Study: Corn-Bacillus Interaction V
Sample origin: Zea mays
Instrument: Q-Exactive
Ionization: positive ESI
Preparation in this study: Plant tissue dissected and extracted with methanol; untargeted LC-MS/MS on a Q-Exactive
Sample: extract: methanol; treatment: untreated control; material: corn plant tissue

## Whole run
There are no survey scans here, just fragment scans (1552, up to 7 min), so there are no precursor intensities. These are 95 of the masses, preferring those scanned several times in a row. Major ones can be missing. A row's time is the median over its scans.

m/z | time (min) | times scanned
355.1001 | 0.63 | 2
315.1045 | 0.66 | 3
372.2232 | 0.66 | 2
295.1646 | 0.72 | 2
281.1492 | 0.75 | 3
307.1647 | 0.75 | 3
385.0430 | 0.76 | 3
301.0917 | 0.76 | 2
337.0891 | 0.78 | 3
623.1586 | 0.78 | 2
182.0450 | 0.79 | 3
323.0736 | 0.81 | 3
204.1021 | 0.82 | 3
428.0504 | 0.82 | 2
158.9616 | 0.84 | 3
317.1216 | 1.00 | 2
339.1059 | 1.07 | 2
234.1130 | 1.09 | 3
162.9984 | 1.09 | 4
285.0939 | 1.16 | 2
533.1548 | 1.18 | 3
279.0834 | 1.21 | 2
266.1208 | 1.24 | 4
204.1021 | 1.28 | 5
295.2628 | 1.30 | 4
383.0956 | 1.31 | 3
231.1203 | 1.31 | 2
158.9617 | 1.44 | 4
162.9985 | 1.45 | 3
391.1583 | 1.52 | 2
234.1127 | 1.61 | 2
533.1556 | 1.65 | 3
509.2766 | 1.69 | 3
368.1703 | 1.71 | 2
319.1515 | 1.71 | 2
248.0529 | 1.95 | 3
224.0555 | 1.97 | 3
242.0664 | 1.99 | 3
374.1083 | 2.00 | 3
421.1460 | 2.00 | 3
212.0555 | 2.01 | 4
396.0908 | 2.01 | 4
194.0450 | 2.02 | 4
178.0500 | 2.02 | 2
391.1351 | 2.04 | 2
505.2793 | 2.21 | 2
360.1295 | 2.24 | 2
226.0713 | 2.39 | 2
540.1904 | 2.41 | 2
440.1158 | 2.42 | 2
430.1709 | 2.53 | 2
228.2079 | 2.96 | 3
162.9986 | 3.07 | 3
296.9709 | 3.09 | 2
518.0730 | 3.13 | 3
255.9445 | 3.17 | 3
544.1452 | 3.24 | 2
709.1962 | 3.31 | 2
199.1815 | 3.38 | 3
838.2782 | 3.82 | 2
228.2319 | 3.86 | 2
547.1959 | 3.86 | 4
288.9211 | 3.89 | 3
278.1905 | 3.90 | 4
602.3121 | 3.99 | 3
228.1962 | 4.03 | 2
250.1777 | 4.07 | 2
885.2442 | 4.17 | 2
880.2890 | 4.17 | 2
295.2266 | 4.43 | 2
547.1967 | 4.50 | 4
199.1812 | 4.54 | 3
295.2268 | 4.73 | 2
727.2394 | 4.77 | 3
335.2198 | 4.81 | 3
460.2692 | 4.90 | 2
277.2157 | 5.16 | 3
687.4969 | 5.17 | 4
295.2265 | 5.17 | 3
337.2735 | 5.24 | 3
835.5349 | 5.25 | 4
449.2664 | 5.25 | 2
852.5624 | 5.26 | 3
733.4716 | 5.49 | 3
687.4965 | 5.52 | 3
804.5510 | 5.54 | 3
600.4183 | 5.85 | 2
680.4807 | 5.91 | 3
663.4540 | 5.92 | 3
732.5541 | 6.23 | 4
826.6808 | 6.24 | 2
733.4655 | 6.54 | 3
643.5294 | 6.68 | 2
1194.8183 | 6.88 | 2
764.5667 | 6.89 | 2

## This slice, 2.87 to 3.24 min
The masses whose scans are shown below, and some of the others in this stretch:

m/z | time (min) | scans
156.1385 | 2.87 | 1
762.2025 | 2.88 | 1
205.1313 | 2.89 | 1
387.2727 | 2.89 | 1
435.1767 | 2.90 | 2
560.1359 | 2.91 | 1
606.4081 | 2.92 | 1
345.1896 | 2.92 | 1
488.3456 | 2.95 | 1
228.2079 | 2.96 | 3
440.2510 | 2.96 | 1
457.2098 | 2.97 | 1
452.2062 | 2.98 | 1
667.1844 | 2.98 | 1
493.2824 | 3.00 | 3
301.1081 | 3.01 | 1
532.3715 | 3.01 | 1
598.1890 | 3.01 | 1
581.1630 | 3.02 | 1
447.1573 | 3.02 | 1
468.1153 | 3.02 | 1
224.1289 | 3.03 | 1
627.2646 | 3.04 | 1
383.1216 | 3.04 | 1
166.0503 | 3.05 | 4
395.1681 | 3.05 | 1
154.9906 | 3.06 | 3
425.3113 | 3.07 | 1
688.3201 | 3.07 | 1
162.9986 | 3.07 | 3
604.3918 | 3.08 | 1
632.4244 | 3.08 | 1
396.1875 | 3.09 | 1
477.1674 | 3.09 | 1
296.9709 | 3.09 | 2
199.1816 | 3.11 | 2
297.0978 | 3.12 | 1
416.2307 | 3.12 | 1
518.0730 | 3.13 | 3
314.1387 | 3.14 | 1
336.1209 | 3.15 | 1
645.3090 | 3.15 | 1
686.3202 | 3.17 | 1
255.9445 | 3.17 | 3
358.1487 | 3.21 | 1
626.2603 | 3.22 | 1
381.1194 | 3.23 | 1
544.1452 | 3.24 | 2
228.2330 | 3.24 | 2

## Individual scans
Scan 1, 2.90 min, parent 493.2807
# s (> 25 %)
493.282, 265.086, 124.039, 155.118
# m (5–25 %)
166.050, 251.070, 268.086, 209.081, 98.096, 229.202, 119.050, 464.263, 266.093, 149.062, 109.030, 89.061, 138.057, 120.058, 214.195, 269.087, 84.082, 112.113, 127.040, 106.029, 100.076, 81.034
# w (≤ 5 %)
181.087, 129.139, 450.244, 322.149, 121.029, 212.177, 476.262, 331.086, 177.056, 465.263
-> [M+H]+ of C28H36N4O4; a weak lead is O=C1C2c3cc(ccc3OC2c2ccc(O)cc2)C2CC(O)=NCCCN1CCCCNCCCN2 or something close to it. Class: 2-arylbenzofuran flavonoids. A better scan would help confirm this.
Ranked candidates for C28H36N4O4 [M+H]+: O=C1C2c3cc(ccc3OC2c2ccc(O)cc2)C2CC(O)=NCCCN1CCCCNCCCN2, p=0.30 | O=C1CC2NCCCCNCCCN(CCCN1)C(=O)C1c3cc2ccc3OC1c1ccc(O)cc1, p=0.07 | O=C1CC2NCCCNCCCCN(CCCN1)C(=O)C=Cc1ccc(O)c(c1)Oc1ccc2cc1, p=0.06 | O=C1CC2NCCCNCCCCN(CCCN1)C(=O)C1c3c(cccc32)OC1c1ccc(O)cc1, p=0.05 | none of these, p=0.52
Peak formulas, by exact mass: m/z 81.034 C5H5O+ | m/z 84.082 C5H10N+ | m/z 98.096 C6H12N+ | m/z 100.076 C5H10NO+ | m/z 106.029 C6H4NO+ | m/z 112.113 C7H14N+ | m/z 121.029 C7H5O2+ | m/z 124.039 C6H6NO2+ | m/z 129.139 C7H17N2+ | m/z 155.118 C8H15N2O+ | m/z 166.050 C8H8NO3+ | m/z 181.087 C10H13O3+ | m/z 209.081 C11H13O4+ | m/z 229.202 C11H25N4O+ | m/z 251.070 C16H11O3+ | m/z 265.086 C17H13O3+ | m/z 266.093 C15H12N3O2+ | m/z 268.086 C18H10N3+ | m/z 493.282 precursor

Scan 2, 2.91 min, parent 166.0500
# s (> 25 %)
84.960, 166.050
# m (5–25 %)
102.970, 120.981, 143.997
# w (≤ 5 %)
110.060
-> Reads as calcium adduct ion (CaC2H12N3O3+).

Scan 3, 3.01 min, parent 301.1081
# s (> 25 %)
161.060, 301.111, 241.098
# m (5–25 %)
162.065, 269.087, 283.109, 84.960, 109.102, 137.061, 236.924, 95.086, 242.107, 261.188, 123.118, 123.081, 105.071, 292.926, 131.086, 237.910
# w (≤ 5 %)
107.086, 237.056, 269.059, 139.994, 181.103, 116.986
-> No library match. Formula: undetermined. Small ions: 131.086 C10H11+, 95.086 C7H11+.

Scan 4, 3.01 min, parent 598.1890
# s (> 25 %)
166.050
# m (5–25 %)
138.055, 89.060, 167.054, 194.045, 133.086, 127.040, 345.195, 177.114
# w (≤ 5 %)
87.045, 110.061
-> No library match. Formula: undetermined. Small ions: 138.055 C7H8NO2+, 133.086 C6H13O3+, 89.060 C4H9O2+.

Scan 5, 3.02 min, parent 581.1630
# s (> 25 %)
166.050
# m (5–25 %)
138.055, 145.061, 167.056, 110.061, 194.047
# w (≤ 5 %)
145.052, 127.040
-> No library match. Formula: undetermined. Small ions: 145.061 C5H9N2O3+, 138.055 C7H8NO2+.

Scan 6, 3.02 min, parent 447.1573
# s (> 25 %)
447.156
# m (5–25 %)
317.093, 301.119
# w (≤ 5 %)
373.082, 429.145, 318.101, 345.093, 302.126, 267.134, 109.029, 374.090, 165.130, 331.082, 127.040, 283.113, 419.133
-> Ion C20H28N2NaO6S+, likely [M+Na]+ of C20H28N2O6S; structure open. A better scan would help confirm this.
Peak formulas, by exact mass: m/z 109.029 C6H5O2+ | m/z 127.040 C6H7O3+ | m/z 267.134 C13H19N2O4+ | m/z 283.113 C16H20NaOS+ | m/z 317.093 C14H18N2NaO3S+ | m/z 318.101 C13H20NO6S+ | m/z 373.082 C16H18N2NaO5S+ (loss of C4H10O) | m/z 429.145 C20H26N2NaO5S+ (loss of H2O) | m/z 447.156 precursor

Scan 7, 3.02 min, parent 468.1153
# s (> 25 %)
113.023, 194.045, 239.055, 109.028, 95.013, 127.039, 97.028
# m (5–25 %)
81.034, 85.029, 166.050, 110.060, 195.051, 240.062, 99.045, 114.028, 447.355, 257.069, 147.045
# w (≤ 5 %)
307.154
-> Best ion formula, uncertain: C20H22NO12+.
Ranked candidates for C20H21NO12 [M+H]+: COc1ccc2c(c1)OC(OC1OC(COC(=O)c3ccco3)C(O)C(O)C1O)C(=O)N2O (in silico), p=0.14 | none of these, p=0.86
Peak formulas, by exact mass: m/z 81.034 C5H5O+ | m/z 85.029 C4H5O2+ | m/z 95.013 C5H3O2+ | m/z 97.028 C5H5O2+ | m/z 99.045 C5H7O2+ | m/z 109.028 C6H5O2+ | m/z 110.060 C6H8NO+ | m/z 113.023 C5H5O3+ | m/z 127.039 C6H7O3+ | m/z 166.050 C8H8NO3+ | m/z 194.045 C9H8NO4+ | m/z 239.055 C11H11O6+

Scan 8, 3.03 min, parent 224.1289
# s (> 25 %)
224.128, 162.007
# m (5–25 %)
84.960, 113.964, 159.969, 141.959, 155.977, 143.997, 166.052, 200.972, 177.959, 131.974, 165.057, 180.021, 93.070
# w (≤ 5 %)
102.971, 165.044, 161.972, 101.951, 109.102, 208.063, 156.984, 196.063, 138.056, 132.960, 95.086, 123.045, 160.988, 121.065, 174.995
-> Best ion formula, uncertain: C12H18NO3+. The call may need more than this one scan. Some main peaks are unassigned, so the spectrum may be mixed.

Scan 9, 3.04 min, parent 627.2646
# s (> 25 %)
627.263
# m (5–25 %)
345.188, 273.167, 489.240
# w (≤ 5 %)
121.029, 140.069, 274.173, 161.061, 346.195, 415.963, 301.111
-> Best ion formula, uncertain: C33H40NO11+. The selected precursor is its M+1 isotope peak.

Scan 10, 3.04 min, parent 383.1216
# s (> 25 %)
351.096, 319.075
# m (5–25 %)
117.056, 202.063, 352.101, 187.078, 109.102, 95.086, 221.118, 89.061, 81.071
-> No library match. Formula: undetermined. Mass differences fit CH4O to 351.096. Small ions: 109.102 C8H13+, 95.086 C7H11+, 89.061 C4H9O2+, 81.071 C6H9+.

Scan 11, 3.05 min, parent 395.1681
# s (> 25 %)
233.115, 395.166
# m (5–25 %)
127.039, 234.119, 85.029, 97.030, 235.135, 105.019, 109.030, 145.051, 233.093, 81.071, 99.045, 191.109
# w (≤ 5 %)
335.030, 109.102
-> Best ion formula, uncertain: C18H28NaO8+.
Peak formulas, by exact mass: m/z 81.071 C6H9+ | m/z 85.029 C4H5O2+ | m/z 99.045 C5H7O2+ | m/z 109.102 C8H13+ | m/z 127.039 C6H7O3+ | m/z 233.115 C12H18NaO3+ | m/z 395.166 precursor

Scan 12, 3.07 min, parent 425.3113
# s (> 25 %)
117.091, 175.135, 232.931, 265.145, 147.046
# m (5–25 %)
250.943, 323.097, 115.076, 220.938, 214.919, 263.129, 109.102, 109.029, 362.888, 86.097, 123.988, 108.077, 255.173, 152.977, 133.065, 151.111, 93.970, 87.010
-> [M+H]+ of C21H44O8; best candidate, uncertain: PPG (7), CC(O)COC(C)COC(C)COC(C)COC(C)COC(C)COC(C)CO.

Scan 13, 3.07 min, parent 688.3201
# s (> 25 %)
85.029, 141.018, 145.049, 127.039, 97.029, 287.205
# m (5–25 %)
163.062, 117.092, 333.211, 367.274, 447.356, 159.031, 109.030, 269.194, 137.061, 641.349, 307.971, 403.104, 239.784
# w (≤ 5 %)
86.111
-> Best ion formula, uncertain: C32H50NO15+.
Peak formulas, by exact mass: m/z 85.029 C4H5O2+ | m/z 97.029 C5H5O2+ | m/z 117.092 C6H13O2+ | m/z 127.039 C6H7O3+ | m/z 141.018 C6H5O4+ | m/z 145.049 C6H9O4+ | m/z 159.031 C9H5NO2+• | m/z 163.062 C9H9NO2+• | m/z 333.211 C23H27NO+• | m/z 367.274 C21H37NO4+•

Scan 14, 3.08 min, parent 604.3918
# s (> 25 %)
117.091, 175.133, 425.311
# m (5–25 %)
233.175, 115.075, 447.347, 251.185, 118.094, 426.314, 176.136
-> Ion C27H58NO13+, likely [M+NH4]+ of C27H54O13; structure open.
Ranked candidates for C27H54O13 [M+NH4]+: CC(O)COC(C)COC(C)COC(C)COC(C)COC(C)COC(C)COC1OC(CO)C(O)C(O)C1O (in silico), p=0.14 | CC(CO)OCC(C)OCC(C)OCC(C)OCC(C)OCC(C)OCC(C)OC1OC(CO)C(O)C(O)C1O (in silico), p=0.04 | none of these, p=0.82
Peak formulas, by exact mass: m/z 115.075 C6H11O2+ | m/z 117.091 C6H13O2+ | m/z 175.133 C9H19O3+ | m/z 233.175 C12H25O4+ | m/z 251.185 C12H27O5+ | m/z 425.311 C21H45O8+

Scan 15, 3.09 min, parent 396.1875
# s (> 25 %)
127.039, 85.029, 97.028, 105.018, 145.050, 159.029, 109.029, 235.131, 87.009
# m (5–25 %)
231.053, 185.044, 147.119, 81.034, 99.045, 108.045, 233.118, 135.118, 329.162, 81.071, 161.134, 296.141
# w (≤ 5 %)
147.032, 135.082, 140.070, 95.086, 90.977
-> Ion C16H30NO10+, likely [M+NH4]+ of C16H26O10; structure open.
Ranked candidates for C16H26O10 [M+NH4]+: CCCCCCC(=O)OC1OC(COC(=O)CC(=O)O)C(O)C(O)C1O (in silico), p=0.15 | none of these, p=0.85
Peak formulas, by exact mass: m/z 81.034 C5H5O+ | m/z 81.071 C6H9+ | m/z 85.029 C4H5O2+ | m/z 87.009 C3H3O3+ | m/z 95.086 C7H11+ | m/z 97.028 C5H5O2+ | m/z 99.045 C5H7O2+ | m/z 105.018 C3H5O4+ | m/z 109.029 C6H5O2+ | m/z 127.039 C6H7O3+ | m/z 145.050 C6H9O4+ | m/z 159.029 C6H7O5+ | m/z 161.134 C12H17+ | m/z 185.044 C8H9O5+ | m/z 233.118 C14H17O3+

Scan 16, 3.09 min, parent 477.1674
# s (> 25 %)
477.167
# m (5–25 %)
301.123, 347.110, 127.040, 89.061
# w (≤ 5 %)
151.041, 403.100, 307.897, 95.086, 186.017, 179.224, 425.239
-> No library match. Ranked ion formulas (unconfirmed): C21H30N2NaO7S+ 0.14. Small ions: 95.086 C7H11+, 89.061 C4H9O2+.

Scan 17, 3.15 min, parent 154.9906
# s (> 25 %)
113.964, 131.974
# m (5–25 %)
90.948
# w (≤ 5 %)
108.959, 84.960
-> Likely inorganic or metal-containing ion.

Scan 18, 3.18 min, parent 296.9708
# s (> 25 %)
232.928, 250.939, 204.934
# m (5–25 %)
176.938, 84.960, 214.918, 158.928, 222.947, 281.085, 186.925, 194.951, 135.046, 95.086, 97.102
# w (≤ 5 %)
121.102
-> Likely inorganic or metal-containing ion.

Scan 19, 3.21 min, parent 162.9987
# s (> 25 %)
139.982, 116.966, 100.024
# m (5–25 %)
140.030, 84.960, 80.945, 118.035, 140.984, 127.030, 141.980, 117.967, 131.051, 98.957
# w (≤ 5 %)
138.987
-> Likely inorganic or metal-containing ion. A better scan would help confirm this.

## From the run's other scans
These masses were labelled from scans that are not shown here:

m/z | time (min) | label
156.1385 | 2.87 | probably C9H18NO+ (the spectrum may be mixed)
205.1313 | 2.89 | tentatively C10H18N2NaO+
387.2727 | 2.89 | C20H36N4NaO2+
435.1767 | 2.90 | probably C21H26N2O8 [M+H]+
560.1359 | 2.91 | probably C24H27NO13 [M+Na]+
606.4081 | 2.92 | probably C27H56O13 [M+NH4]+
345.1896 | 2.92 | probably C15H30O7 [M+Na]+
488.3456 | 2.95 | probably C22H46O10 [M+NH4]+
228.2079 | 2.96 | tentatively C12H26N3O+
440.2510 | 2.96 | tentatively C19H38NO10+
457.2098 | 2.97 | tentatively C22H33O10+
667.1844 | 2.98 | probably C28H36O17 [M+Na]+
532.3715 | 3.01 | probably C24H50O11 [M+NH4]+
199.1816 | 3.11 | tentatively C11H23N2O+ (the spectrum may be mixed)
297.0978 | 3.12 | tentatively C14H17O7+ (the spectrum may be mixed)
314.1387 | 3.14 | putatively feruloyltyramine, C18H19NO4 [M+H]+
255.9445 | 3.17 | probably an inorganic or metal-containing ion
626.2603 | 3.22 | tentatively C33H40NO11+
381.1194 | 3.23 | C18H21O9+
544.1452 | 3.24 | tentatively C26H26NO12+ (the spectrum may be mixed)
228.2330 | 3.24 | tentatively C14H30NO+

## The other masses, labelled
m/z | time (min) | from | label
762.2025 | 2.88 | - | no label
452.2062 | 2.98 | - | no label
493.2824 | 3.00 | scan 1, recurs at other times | tentatively O=C1C2c3cc(ccc3OC2c2ccc(O)cc2)C2CC(O)=NCCCN1CCCCNCCCN2 or an isomer, C28H36N4O4 [M+H]+ (perhaps background, or a peak's tail)
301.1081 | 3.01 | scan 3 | no label
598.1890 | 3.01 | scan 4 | no label
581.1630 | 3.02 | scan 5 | no label
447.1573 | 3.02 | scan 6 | probably C20H28N2O6S [M+Na]+
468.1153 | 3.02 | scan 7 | tentatively C20H22NO12+
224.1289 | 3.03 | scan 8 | tentatively C12H18NO3+ (the spectrum may be mixed)
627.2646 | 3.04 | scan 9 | perhaps an isotope peak of C33H40NO11+
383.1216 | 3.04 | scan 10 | no label
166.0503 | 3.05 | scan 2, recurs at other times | probably a calcium adduct ion (perhaps background, or a peak's tail)
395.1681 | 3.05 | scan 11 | tentatively C18H28NaO8+
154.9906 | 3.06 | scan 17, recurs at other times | probably an inorganic or metal-containing ion (perhaps background, or a peak's tail)
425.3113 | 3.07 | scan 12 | tentatively PPG (7), C21H44O8 [M+H]+, usually a lab contaminant
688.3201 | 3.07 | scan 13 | tentatively C32H50NO15+
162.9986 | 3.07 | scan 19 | probably an inorganic or metal-containing ion
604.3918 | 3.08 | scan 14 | probably C27H54O13 [M+NH4]+
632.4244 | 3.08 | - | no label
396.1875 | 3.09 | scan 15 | probably C16H26O10 [M+NH4]+
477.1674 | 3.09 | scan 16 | no label
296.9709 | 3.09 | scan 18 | probably an inorganic or metal-containing ion
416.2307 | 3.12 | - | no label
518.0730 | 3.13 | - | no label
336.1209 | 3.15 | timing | probably [M+Na]+ of the molecule that gives 314.1387 (putatively feruloyltyramine)
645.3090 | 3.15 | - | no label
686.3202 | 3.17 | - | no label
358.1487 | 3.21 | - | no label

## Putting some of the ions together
- At 3.14 min, 2 masses probably come from one molecule, putatively feruloyltyramine (C18H19NO4): 314.1387 [M+H]+ and 336.1209 [M+Na]+.